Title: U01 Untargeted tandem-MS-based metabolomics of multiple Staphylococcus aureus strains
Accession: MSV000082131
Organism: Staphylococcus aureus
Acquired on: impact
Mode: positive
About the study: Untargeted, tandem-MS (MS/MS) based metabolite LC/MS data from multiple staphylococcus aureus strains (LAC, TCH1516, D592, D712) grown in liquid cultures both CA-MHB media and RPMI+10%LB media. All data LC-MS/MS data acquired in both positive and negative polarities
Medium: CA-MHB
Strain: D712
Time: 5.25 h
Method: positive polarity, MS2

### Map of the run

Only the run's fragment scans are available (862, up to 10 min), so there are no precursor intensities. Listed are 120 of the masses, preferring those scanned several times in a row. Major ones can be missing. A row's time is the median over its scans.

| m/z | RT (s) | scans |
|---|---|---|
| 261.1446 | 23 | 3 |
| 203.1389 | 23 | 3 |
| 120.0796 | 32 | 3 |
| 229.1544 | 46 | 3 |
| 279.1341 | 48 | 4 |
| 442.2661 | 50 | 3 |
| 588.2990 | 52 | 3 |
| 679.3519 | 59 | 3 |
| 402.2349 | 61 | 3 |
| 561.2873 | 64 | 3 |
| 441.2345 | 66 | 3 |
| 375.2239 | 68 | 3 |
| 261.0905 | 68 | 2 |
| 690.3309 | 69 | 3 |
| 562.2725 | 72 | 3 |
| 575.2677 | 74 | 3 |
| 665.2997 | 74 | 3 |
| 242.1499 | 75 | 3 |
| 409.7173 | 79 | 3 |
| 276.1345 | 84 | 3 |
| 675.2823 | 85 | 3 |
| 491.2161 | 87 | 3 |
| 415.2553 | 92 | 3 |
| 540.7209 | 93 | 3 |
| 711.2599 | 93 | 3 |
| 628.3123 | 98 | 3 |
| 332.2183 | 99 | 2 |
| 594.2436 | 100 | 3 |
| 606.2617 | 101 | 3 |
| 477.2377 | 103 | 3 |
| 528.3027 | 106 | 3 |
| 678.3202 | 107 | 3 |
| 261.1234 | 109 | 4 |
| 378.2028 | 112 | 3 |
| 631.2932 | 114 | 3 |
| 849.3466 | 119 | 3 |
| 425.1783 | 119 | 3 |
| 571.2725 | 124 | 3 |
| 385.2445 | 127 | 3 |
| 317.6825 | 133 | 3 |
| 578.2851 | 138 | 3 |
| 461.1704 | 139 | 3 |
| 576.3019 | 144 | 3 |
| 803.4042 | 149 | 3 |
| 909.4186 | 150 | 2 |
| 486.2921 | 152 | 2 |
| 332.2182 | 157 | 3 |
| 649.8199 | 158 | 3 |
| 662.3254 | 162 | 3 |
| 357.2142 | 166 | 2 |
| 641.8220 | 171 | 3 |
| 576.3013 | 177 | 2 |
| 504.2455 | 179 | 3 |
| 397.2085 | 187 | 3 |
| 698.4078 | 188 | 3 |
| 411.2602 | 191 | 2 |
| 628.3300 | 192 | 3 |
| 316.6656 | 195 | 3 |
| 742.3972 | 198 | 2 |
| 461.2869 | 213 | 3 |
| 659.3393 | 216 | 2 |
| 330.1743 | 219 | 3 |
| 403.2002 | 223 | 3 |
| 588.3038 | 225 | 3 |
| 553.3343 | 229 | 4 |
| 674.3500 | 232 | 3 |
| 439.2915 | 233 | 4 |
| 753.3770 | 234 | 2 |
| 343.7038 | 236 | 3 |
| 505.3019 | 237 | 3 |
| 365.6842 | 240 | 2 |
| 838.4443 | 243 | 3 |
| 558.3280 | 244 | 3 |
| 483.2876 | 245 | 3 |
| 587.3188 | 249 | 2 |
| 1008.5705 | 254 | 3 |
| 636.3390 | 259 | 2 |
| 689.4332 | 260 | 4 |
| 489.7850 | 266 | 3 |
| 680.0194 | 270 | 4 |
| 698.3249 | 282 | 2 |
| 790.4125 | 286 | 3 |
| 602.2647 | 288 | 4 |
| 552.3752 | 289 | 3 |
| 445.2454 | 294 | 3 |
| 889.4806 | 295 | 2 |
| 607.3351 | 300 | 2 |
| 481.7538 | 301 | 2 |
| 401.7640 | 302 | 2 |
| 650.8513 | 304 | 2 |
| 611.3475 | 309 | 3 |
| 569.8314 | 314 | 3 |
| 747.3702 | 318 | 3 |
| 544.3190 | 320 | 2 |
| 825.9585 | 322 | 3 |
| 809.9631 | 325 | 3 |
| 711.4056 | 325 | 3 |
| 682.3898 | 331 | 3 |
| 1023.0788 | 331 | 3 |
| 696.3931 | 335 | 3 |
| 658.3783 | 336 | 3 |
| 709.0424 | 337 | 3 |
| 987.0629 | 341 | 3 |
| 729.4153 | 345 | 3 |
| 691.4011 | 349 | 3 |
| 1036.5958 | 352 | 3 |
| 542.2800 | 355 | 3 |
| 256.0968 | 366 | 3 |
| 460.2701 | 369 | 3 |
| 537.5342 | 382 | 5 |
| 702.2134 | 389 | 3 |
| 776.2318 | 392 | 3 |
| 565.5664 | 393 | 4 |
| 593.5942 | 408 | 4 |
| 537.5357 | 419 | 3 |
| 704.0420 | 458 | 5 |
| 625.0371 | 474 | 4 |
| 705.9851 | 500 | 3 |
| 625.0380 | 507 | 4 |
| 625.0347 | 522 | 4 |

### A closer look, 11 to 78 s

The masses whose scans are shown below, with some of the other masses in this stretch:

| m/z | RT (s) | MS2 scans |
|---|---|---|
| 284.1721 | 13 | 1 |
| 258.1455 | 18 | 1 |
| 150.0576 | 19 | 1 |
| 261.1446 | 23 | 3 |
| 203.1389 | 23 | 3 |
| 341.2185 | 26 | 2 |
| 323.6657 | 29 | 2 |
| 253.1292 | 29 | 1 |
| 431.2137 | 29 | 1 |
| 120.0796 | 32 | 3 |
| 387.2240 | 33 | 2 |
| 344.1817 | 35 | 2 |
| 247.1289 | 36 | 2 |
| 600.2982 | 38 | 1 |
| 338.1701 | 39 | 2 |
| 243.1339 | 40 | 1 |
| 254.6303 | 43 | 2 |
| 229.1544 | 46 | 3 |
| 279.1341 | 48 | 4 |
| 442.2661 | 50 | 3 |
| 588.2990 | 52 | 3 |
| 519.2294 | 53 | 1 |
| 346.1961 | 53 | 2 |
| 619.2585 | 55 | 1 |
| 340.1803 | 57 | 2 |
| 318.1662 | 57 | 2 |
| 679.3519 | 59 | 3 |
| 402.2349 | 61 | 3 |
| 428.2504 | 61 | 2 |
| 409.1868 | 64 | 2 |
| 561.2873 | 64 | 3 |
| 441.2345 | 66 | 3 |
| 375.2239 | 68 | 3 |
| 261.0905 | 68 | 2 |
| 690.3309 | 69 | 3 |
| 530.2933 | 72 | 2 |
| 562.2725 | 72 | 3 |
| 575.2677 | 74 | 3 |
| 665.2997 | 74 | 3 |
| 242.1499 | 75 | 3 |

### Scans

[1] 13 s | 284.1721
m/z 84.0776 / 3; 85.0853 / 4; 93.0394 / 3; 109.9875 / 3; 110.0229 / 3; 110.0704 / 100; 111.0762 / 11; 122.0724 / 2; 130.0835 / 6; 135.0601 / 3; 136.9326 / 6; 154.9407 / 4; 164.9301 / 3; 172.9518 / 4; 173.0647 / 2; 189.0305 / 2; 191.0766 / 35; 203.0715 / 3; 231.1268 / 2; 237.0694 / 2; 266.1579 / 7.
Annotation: Likely formula C12H21N5O3 ([M+H]+, ion C12H22N5O3+). Confidence 0.92. Class: Carboxylic acids and derivatives. A better scan would help confirm this.
Possible structures for C12H21N5O3 [M+H]+ (probability): 0.13 Histidinyl-Lysine, NCCCCC(NC(=O)C(N)Cc1c[nH]cn1)C(=O)O | 0.05 lysylhistidine, NCCCCC(N)C(=O)NC(Cc1cnc[nH]1)C(=O)O | 0.82 something else
Peak formulas, by exact mass: 266.1579 C12H20N5O2+ (loss of H2O) | 110.0704 C5H8N3+ (loss of C7H14N2O3)

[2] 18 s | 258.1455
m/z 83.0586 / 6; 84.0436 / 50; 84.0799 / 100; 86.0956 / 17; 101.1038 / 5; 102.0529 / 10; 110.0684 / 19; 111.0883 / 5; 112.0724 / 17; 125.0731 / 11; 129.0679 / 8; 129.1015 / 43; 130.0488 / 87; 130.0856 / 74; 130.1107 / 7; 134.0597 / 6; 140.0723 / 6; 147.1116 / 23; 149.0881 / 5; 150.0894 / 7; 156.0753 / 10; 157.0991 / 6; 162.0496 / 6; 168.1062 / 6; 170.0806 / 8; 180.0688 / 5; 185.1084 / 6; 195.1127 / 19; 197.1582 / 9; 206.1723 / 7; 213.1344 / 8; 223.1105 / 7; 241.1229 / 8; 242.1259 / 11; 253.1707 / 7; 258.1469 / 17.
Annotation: Ion formula probably C11H20N3O4+. Confidence 0.58. Class: Carboxylic acids and derivatives.
Possible structures for C11H19N3O4 [M+H]+ (probability): 0.18 PyroGlu-Lys, NCCCCC(NC(=O)C1CCC(=O)N1)C(=O)O | 0.82 something else
Peak formulas, by exact mass: 195.1127 C10H15N2O2+ (loss of CH5NO2) | 170.0806 C8H12NO3+ (loss of C3H8N2O) | 162.0496 C4H8N3O4+ (loss of C7H12) | 156.0753 C6H10N3O2+ (loss of C5H10O2) | 150.0894 C9H12NO+ (loss of C2H8N2O3) | 147.1116 C6H15N2O2+ (loss of C5H5NO2) | 134.0597 C8H8NO+ | 130.0856 C6H12NO2+ (loss of C5H8N2O2) | 130.0488 C5H8NO3+ (loss of C6H12N2O) | 129.1015 C6H13N2O+ (loss of C5H7NO3) | 129.0679 C10H9+ | 86.0956 C5H12N+ (loss of C6H8N2O4) | 84.0799 C5H10N+ (loss of C6H10N2O4) | 84.0436 C4H6NO+ (loss of C7H14N2O3) | 83.0586 C4H7N2+ (loss of C7H13NO4)

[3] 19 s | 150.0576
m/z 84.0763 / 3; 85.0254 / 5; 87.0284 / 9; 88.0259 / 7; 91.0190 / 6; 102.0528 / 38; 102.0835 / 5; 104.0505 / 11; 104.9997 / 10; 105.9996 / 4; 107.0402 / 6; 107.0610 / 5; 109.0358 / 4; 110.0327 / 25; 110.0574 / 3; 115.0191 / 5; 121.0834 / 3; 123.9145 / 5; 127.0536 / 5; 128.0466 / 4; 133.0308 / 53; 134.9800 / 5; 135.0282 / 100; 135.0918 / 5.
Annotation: The ion is C5H12NO2S+. A better scan would help confirm this. Some main peaks are unassigned, so the spectrum may be mixed.

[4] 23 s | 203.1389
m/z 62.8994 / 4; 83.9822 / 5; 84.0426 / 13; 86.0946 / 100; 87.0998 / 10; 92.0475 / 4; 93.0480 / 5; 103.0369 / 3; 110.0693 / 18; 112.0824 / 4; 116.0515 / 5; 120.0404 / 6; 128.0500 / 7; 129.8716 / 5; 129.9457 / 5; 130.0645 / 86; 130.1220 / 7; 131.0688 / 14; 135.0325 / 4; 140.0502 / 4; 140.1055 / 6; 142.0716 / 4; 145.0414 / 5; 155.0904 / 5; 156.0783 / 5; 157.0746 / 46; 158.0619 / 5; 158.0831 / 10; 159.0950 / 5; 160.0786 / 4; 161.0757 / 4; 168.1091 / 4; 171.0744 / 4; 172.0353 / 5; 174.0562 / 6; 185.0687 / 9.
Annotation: Ion formula probably C9H19N2O3+. A better scan would help confirm this.

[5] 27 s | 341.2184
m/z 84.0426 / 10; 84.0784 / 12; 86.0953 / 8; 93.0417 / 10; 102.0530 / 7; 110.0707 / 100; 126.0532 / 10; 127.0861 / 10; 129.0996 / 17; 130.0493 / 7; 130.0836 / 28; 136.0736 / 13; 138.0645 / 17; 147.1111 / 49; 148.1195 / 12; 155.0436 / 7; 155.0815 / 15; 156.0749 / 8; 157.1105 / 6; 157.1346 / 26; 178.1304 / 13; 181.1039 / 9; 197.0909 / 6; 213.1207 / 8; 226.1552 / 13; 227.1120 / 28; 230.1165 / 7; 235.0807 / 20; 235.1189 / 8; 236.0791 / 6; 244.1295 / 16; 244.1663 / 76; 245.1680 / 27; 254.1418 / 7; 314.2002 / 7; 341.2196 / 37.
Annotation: Likely prolylprolyllysine, NCCCCC(NC(=O)C1CCCN1C(=O)C1CCCN1)C(=O)O or a close isomer (C16H28N4O4, [M+H]+). Confidence 0.80.
Possible structures for C16H28N4O4 [M+H]+ (probability): 0.43 prolylprolyllysine, NCCCCC(NC(=O)C1CCCN1C(=O)C1CCCN1)C(=O)O | 0.57 something else
Peak formulas, by exact mass: 341.2196 C16H29N4O4+ precursor | 244.1295 C10H18N3O4+ (loss of C6H11N) | 230.1165 C14H16NO2+ | 227.1120 C9H15N4O3+ (loss of C7H14O) | 213.1207 C10H17N2O3+ (loss of C6H12N2O) | 197.0909 C9H13N2O3+ (loss of C7H16N2O) | 156.0749 C6H10N3O2+ (loss of C10H19NO2) | 155.0815 C7H11N2O2+ (loss of C9H18N2O2) | 155.0436 C6H7N2O3+ (loss of C10H22N2O) | 147.1111 C6H15N2O2+ (loss of C10H14N2O2) | 138.0645 C6H8N3O+ | 130.0493 C5H8NO3+ | 127.0861 C6H11N2O+ | 110.0707 C5H8N3+ | 86.0953 C5H12N+

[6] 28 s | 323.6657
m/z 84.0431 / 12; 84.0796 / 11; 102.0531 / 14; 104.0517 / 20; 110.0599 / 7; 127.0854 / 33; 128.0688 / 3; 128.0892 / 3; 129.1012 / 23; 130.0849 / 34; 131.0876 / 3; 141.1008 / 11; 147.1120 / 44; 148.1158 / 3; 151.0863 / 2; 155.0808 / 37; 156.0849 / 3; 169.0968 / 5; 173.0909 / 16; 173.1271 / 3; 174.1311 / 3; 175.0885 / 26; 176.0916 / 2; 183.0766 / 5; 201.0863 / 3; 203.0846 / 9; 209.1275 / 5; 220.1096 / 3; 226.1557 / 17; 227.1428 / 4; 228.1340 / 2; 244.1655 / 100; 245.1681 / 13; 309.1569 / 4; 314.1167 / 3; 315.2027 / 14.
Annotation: Fragments with one fitting formula: 102.0531 C4H8NO2+, 84.0796 C5H10N+. No formula scored well. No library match.

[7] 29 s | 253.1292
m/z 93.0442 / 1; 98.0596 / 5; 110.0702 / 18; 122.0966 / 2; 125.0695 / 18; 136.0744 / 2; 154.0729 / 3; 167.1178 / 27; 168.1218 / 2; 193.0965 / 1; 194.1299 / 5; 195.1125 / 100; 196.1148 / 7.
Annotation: Ion formula probably C11H17N4O3+. Another ion of the same compound would help confirm this. Confidence 0.51.
Peak formulas, by exact mass: 195.1125 C10H15N2O2+ (loss of CH2N2O) | 167.1178 C9H15N2O+ (loss of C2H2N2O2) | 125.0695 C6H9N2O+ (loss of C5H8N2O2) | 110.0702 C5H8N3+ (loss of C6H9NO3) | 98.0596 C5H8NO+ (loss of C6H9N3O2)

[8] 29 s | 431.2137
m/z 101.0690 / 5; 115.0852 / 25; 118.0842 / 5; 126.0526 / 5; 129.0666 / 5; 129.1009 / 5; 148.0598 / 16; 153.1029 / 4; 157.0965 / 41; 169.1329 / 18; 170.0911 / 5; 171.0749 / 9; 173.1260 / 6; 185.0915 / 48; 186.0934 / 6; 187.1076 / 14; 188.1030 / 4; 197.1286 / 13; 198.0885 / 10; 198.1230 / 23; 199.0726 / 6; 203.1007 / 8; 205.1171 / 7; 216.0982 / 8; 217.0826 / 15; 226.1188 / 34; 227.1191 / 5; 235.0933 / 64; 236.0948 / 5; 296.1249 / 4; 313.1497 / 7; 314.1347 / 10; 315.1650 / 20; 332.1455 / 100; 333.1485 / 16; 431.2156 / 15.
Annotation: Likely formula C18H30N4O8 ([M+H]+, ion C18H31N4O8+). Confidence 0.85.
Possible structures for C18H30N4O8 [M+H]+ (probability): 0.13 CC(C)C(N)C(=O)N1CCCC1C(=O)NC(CO)C(=O)NC(CCC(=O)O)C(=O)O (in silico) | 0.87 something else
Peak formulas, by exact mass: 431.2156 C18H31N4O8+ precursor | 332.1455 C13H22N3O7+ (loss of C5H9NO) | 315.1650 C13H23N4O5+ (loss of C5H8O3) | 314.1347 C13H20N3O6+ (loss of C5H11NO2) | 313.1497 C13H21N4O5+ (loss of C5H10O3) | 205.1171 C8H17N2O4+ | 203.1007 C8H15N2O4+ | 198.1230 C9H16N3O2+ | 197.1286 C10H17N2O2+ | 188.1030 C7H14N3O3+ | 187.1076 C8H15N2O3+ | 185.0915 C8H13N2O3+ | 171.0749 C7H11N2O3+ | 170.0911 C7H12N3O2+ | 169.1329 C9H17N2O+ | 157.0965 C7H13N2O2+ | 148.0598 C5H10NO4+ | 129.1009 C6H13N2O+ | 129.0666 C5H9N2O2+ | 115.0852 C5H11N2O+

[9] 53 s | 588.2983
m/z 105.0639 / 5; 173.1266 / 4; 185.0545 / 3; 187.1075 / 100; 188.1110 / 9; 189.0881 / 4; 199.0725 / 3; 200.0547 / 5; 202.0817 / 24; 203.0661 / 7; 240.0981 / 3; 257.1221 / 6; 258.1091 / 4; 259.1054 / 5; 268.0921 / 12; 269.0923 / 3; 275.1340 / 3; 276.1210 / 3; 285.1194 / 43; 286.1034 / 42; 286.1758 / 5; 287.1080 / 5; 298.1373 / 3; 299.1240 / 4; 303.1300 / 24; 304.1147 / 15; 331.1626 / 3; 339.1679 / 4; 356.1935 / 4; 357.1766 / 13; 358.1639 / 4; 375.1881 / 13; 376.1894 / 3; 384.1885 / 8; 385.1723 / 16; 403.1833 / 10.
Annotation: Ion formula probably C24H42N7O10+. Confidence 0.61.
Peak formulas, by exact mass: 358.1639 C9H24N7O8+ | 259.1054 C14H15N2O3+ | 187.1075 C8H15N2O3+ | 173.1266 C8H17N2O2+

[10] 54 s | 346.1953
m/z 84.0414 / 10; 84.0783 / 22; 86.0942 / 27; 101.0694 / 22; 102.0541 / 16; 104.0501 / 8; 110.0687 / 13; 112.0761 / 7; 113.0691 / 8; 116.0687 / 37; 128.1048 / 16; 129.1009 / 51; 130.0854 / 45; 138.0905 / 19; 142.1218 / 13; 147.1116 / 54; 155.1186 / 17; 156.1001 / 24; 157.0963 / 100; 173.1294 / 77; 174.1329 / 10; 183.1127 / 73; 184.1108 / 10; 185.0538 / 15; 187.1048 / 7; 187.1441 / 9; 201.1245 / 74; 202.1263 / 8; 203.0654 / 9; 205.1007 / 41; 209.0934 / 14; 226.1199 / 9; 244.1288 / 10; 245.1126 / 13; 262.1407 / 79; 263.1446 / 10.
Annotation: Likely formula C15H27N3O6 ([M+H]+, ion C15H28N3O6+). A better scan would help confirm this. Confidence 0.79.
Possible structures for C15H27N3O6 [M+H]+ (probability): 0.34 Glu-Val-Val, CC(C)C(NC(=O)C(NC(=O)C(N)CCC(=O)O)C(C)C)C(=O)O | 0.66 something else
Peak formulas, by exact mass: 245.1126 C10H17N2O5+ (loss of C5H11NO) | 244.1288 C10H18N3O4+ (loss of C5H10O2) | 203.0654 C7H11N2O5+ (loss of C8H17NO) | 187.1441 C9H19N2O2+ (loss of C6H9NO4) | 185.0538 C7H9N2O4+ (loss of C8H19NO2) | 184.1108 C13H14N+ | 183.1127 C9H15N2O2+ (loss of C6H13NO4) | 157.0963 C7H13N2O2+ (loss of C8H15NO4) | 156.1001 C8H14NO2+ (loss of C7H14N2O4) | 147.1116 C6H15N2O2+ (loss of C9H13NO4) | 142.1218 C8H16NO+ | 138.0905 C8H12NO+ | 130.0854 C6H12NO2+ | 129.1009 C6H13N2O+ | 116.0687 C5H10NO2+ | 113.0691 C5H9N2O+ | 112.0761 C6H10NO+ | 104.0501 C7H6N+ | 102.0541 C4H8NO2+ | 101.0694 C4H9N2O+

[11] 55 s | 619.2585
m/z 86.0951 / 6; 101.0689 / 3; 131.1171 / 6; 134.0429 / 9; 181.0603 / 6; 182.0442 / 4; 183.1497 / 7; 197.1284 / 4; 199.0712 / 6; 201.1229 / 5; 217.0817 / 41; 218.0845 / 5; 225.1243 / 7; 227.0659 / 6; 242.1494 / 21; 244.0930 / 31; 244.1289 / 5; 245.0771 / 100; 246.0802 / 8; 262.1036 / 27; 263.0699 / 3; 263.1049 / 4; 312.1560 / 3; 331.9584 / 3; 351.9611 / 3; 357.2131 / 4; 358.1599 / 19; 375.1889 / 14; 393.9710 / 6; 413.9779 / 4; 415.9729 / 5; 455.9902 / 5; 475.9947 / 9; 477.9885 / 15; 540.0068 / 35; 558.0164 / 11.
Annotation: Likely formula C24H38N6O13 ([M+H]+, ion C24H39N6O13+). Confidence 0.81.
Peak formulas, by exact mass: 358.1599 C15H24N3O7+ | 244.1289 C10H18N3O4+ | 242.1494 C11H20N3O3+ | 201.1229 C9H17N2O3+ | 183.1497 C10H19N2O+ | 181.0603 C8H9N2O3+ | 131.1171 C6H15N2O+ | 86.0951 C5H12N+

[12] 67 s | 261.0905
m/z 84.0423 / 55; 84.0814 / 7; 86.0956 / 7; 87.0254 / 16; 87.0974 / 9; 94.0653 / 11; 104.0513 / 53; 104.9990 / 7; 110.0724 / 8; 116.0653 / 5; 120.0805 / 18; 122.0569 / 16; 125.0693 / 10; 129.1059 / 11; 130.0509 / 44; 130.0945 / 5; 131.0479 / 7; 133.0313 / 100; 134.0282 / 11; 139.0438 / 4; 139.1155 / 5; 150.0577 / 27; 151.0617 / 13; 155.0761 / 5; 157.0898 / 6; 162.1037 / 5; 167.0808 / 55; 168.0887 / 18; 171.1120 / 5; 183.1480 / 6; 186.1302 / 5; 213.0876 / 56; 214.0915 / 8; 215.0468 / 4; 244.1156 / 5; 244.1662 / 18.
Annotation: Likely formula C10H16N2O4S ([M+H]+, ion C10H17N2O4S+). Confidence 0.81. Class: Carboxylic acids and derivatives.
Possible structures for C10H16N2O4S [M+H]+ (probability): 0.36 PyroGlu-Met, CSCCC(NC(=O)C1CCC(=O)N1)C(=O)O | 0.64 something else
Peak formulas, by exact mass: 215.0468 C8H11N2O3S+ (loss of C2H6O) | 213.0876 C9H13N2O4+ (loss of CH4S) | 171.1120 C8H15N2O2+ (loss of C2H2O2S) | 167.0808 C8H11N2O2+ (loss of C2H6O2S) | 150.0577 C5H12NO2S+ (loss of C5H5NO2) | 133.0313 C5H9O2S+ (loss of C5H8N2O2) | 131.0479 C9H7O+ | 125.0693 C6H9N2O+ (loss of C4H8O3S) | 120.0805 C8H10N+ (loss of C2H7NO4S) | 104.9990 C3H5O2S+ (loss of C7H12N2O2) | 104.0513 C4H10NS+ (loss of C6H7NO4) | 94.0653 C6H8N+ (loss of C4H9NO4S) | 87.0254 C4H7S+ (loss of C6H10N2O4) | 86.0956 C5H12N+ (loss of C5H5NO4S) | 84.0814 C5H10N+ (loss of C5H7NO4S)

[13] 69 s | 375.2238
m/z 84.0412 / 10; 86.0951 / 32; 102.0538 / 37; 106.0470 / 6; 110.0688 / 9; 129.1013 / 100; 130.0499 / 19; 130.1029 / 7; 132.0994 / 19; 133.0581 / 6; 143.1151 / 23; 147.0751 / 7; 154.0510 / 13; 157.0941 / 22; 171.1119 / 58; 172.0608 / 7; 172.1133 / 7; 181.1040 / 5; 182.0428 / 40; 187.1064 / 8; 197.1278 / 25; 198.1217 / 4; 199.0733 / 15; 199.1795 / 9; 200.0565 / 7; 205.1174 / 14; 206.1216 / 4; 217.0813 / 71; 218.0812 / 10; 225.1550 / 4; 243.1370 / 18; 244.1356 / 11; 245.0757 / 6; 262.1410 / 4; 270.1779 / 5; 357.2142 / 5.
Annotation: Likely formula C16H30N4O6 ([M+H]+, ion C16H31N4O6+). Confidence 0.79.
Peak formulas, by exact mass: 357.2142 C16H29N4O5+ (loss of H2O) | 270.1779 C13H24N3O3+ (loss of C3H7NO3) | 245.0757 C9H13N2O6+ (loss of C7H18N2) | 225.1550 C7H21N4O4+ (loss of C9H10O2) | 217.0813 C8H13N2O5+ (loss of C8H18N2O) | 205.1174 C8H17N2O4+ (loss of C8H14N2O2) | 199.1795 C11H23N2O+ (loss of C5H8N2O5) | 199.0733 C13H11O2+ | 198.1217 C9H16N3O2+ (loss of C7H15NO4) | 197.1278 C10H17N2O2+ (loss of C6H14N2O4) | 187.1064 C8H15N2O3+ (loss of C8H16N2O3) | 182.0428 C8H8NO4+ | 172.0608 C7H10NO4+ | 171.1119 C8H15N2O2+ | 147.0751 C5H11N2O3+ | 130.0499 C5H8NO3+ | 129.1013 C6H13N2O+ | 102.0538 C4H8NO2+ | 86.0951 C5H12N+

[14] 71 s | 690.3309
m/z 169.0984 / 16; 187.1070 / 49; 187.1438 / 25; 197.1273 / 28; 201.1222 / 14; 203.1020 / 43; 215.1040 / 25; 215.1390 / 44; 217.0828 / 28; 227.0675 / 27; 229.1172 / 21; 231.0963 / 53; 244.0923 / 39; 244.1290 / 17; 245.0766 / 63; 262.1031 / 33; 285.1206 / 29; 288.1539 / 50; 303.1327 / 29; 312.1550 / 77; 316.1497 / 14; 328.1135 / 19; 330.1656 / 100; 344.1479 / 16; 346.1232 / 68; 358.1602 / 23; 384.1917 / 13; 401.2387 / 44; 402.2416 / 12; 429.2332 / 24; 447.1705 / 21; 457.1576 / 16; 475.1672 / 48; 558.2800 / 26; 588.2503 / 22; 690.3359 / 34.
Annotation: Likely formula C28H47N7O13 ([M+H]+, ion C28H48N7O13+). Confidence 0.80.
Peak formulas, by exact mass: 588.2503 C24H38N5O12+ (loss of C4H10N2O) | 558.2800 C22H44N3O13+ (loss of C6H4N4) | 475.1672 C18H27N4O11+ | 457.1576 C18H25N4O10+ | 447.1705 C17H27N4O10+ | 217.0828 C9H9N6O+ | 215.1390 C10H19N2O3+ | 201.1222 C9H17N2O3+ | 197.1273 C10H17N2O2+ | 187.1438 C9H19N2O2+ | 187.1070 C8H15N2O3+

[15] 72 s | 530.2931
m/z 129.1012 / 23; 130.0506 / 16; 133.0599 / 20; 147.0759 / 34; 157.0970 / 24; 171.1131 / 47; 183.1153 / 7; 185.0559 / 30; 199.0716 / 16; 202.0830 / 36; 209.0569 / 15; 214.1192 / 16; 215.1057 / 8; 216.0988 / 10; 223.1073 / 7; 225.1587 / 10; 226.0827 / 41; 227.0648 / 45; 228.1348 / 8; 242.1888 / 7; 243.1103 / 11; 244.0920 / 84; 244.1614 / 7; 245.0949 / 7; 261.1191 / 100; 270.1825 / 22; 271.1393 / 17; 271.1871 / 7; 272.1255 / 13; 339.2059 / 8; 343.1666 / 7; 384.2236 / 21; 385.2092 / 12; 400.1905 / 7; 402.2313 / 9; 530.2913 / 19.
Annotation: Tentatively CCC(C)C(N)C(=O)NCC(=O)NC(C(=O)NC(CC(N)=O)C(=O)NC(CCC(N)=O)C(=O)O)C(C)C or a related isomer (C22H39N7O8, [M+H]+). Confidence 0.51. Class: Polypeptides.
Possible structures for C22H39N7O8 [M+H]+ (probability): 0.14 CCC(C)C(N)C(=O)NCC(=O)NC(C(=O)NC(CC(N)=O)C(=O)NC(CCC(N)=O)C(=O)O)C(C)C | 0.03 CC(C)CC(N)C(=O)NCC(=O)NC(C(=O)NC(CC(N)=O)C(=O)NC(CCC(N)=O)C(=O)O)C(C)C (in silico) | 0.83 something else
Peak formulas, by exact mass: 530.2913 C22H40N7O8+ precursor | 400.1905 C15H26N7O6+ (loss of C7H14O2) | 384.2236 C17H30N5O5+ (loss of C5H10N2O3) | 261.1191 C9H17N4O5+ | 242.1888 C17H24N+ | 225.1587 C12H21N2O2+ | 223.1073 C11H15N2O3+ | 216.0988 C9H10N7+ | 215.1057 C14H15O2+ | 183.1153 C14H15+ | 171.1131 C8H15N2O2+ | 157.0970 C7H13N2O2+ | 147.0759 C5H11N2O3+ | 133.0599 C4H9N2O3+ | 130.0506 C5H8NO3+ | 129.1012 C6H13N2O+

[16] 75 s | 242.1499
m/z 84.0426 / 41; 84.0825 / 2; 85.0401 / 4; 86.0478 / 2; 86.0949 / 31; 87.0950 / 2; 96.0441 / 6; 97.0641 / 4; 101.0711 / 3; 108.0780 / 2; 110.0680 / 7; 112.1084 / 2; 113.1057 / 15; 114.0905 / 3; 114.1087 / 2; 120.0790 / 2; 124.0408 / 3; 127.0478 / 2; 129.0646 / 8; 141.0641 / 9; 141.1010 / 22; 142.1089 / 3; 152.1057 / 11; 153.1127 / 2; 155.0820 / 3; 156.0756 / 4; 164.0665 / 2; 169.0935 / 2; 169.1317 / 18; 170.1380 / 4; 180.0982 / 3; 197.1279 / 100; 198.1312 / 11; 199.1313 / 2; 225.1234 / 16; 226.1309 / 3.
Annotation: Tentatively CC(C)CC1NC(=O)C(CCC(N)=O)NC1=O or a related isomer (C11H19N3O3, [M+H]+). Confidence 0.50. Class: Carboxylic acids and derivatives.
Peak formulas, by exact mass: 225.1234 C11H17N2O3+ (loss of NH3) | 197.1279 C10H17N2O2+ (loss of CH3NO) | 169.1317 C9H17N2O+ (loss of C2H3NO2) | 156.0756 C6H10N3O2+ (loss of C5H10O) | 152.1057 C9H14NO+ (loss of C2H6N2O2) | 141.1010 C7H13N2O+ (loss of C4H7NO2) | 141.0641 C6H9N2O2+ (loss of C5H11NO) | 129.0646 C5H9N2O2+ (loss of C6H11NO) | 113.1057 C6H13N2+ (loss of C5H7NO3) | 96.0441 C5H6NO+ (loss of C6H14N2O2) | 86.0949 C5H12N+ (loss of C6H8N2O3) | 84.0426 C4H6NO+ (loss of C7H14N2O2)

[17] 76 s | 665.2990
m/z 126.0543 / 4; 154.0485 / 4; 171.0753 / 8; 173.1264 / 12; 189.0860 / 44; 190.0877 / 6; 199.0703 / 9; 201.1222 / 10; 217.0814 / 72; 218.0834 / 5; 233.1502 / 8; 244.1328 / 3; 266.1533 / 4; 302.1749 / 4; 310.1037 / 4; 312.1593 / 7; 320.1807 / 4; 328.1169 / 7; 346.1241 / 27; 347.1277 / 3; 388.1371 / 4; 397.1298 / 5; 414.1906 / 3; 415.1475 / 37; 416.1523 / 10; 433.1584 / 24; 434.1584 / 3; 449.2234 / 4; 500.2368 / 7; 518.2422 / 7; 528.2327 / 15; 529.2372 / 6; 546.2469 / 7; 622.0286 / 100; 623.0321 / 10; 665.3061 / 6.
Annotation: Likely formula C26H44N6O14 ([M+H]+, ion C26H45N6O14+). Confidence 0.94. Class: Polypeptides.
Peak formulas, by exact mass: 528.2327 C20H38N3O13+ (loss of C6H7N3O) | 415.1475 C16H23N4O9+ | 312.1593 C19H22NO3+ | 201.1222 C9H17N2O3+ | 171.0753 C7H11N2O3+

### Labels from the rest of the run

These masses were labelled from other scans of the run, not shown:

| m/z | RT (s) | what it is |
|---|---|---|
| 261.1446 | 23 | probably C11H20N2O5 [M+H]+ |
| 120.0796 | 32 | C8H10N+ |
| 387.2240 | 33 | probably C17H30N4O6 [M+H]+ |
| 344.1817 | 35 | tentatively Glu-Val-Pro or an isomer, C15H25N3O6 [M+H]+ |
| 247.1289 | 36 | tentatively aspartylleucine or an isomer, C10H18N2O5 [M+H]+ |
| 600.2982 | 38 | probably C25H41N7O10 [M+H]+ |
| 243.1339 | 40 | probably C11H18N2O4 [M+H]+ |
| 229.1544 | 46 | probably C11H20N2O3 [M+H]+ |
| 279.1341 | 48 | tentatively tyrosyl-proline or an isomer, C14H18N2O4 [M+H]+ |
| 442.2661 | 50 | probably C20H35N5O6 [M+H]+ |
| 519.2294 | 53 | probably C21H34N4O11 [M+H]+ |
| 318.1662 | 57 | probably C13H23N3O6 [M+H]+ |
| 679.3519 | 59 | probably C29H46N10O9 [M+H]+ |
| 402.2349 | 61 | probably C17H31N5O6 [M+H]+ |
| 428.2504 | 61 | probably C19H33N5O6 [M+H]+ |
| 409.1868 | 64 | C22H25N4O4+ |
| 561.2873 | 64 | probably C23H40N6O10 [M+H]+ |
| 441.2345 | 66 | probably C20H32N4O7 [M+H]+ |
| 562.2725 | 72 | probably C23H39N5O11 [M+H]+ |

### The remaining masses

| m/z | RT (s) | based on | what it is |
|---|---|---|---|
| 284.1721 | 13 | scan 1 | probably C12H21N5O3 [M+H]+ |
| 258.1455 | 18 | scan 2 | tentatively C11H20N3O4+ |
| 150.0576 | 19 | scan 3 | probably C5H12NO2S+ (the spectrum may be mixed) |
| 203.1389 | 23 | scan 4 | tentatively C9H19N2O3+ |
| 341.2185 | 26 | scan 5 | likely prolylprolyllysine or an isomer, C16H28N4O4 [M+H]+ |
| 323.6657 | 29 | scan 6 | no label |
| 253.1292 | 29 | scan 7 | tentatively C11H17N4O3+ |
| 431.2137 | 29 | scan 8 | probably C18H30N4O8 [M+H]+ |
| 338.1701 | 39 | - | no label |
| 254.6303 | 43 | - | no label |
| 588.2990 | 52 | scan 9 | tentatively C24H42N7O10+ |
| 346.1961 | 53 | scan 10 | probably C15H27N3O6 [M+H]+ |
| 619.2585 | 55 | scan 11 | probably C24H38N6O13 [M+H]+ |
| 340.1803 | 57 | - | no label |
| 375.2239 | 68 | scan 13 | probably C16H30N4O6 [M+H]+ |
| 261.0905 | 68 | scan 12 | probably C10H16N2O4S [M+H]+ |
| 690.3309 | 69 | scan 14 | probably C28H47N7O13 [M+H]+ |
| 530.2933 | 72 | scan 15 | tentatively CCC(C)C(N)C(=O)NCC(=O)NC(C(=O)NC(CC(N)=O)C(=O)NC(CCC(N)=O)C(=O)O)C(C)C or an isomer, C22H39N7O8 [M+H]+ |
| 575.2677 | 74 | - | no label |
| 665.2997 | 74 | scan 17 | probably C26H44N6O14 [M+H]+ |
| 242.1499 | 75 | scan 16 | tentatively CC(C)CC1NC(=O)C(CCC(N)=O)NC1=O or an isomer, C11H19N3O3 [M+H]+ |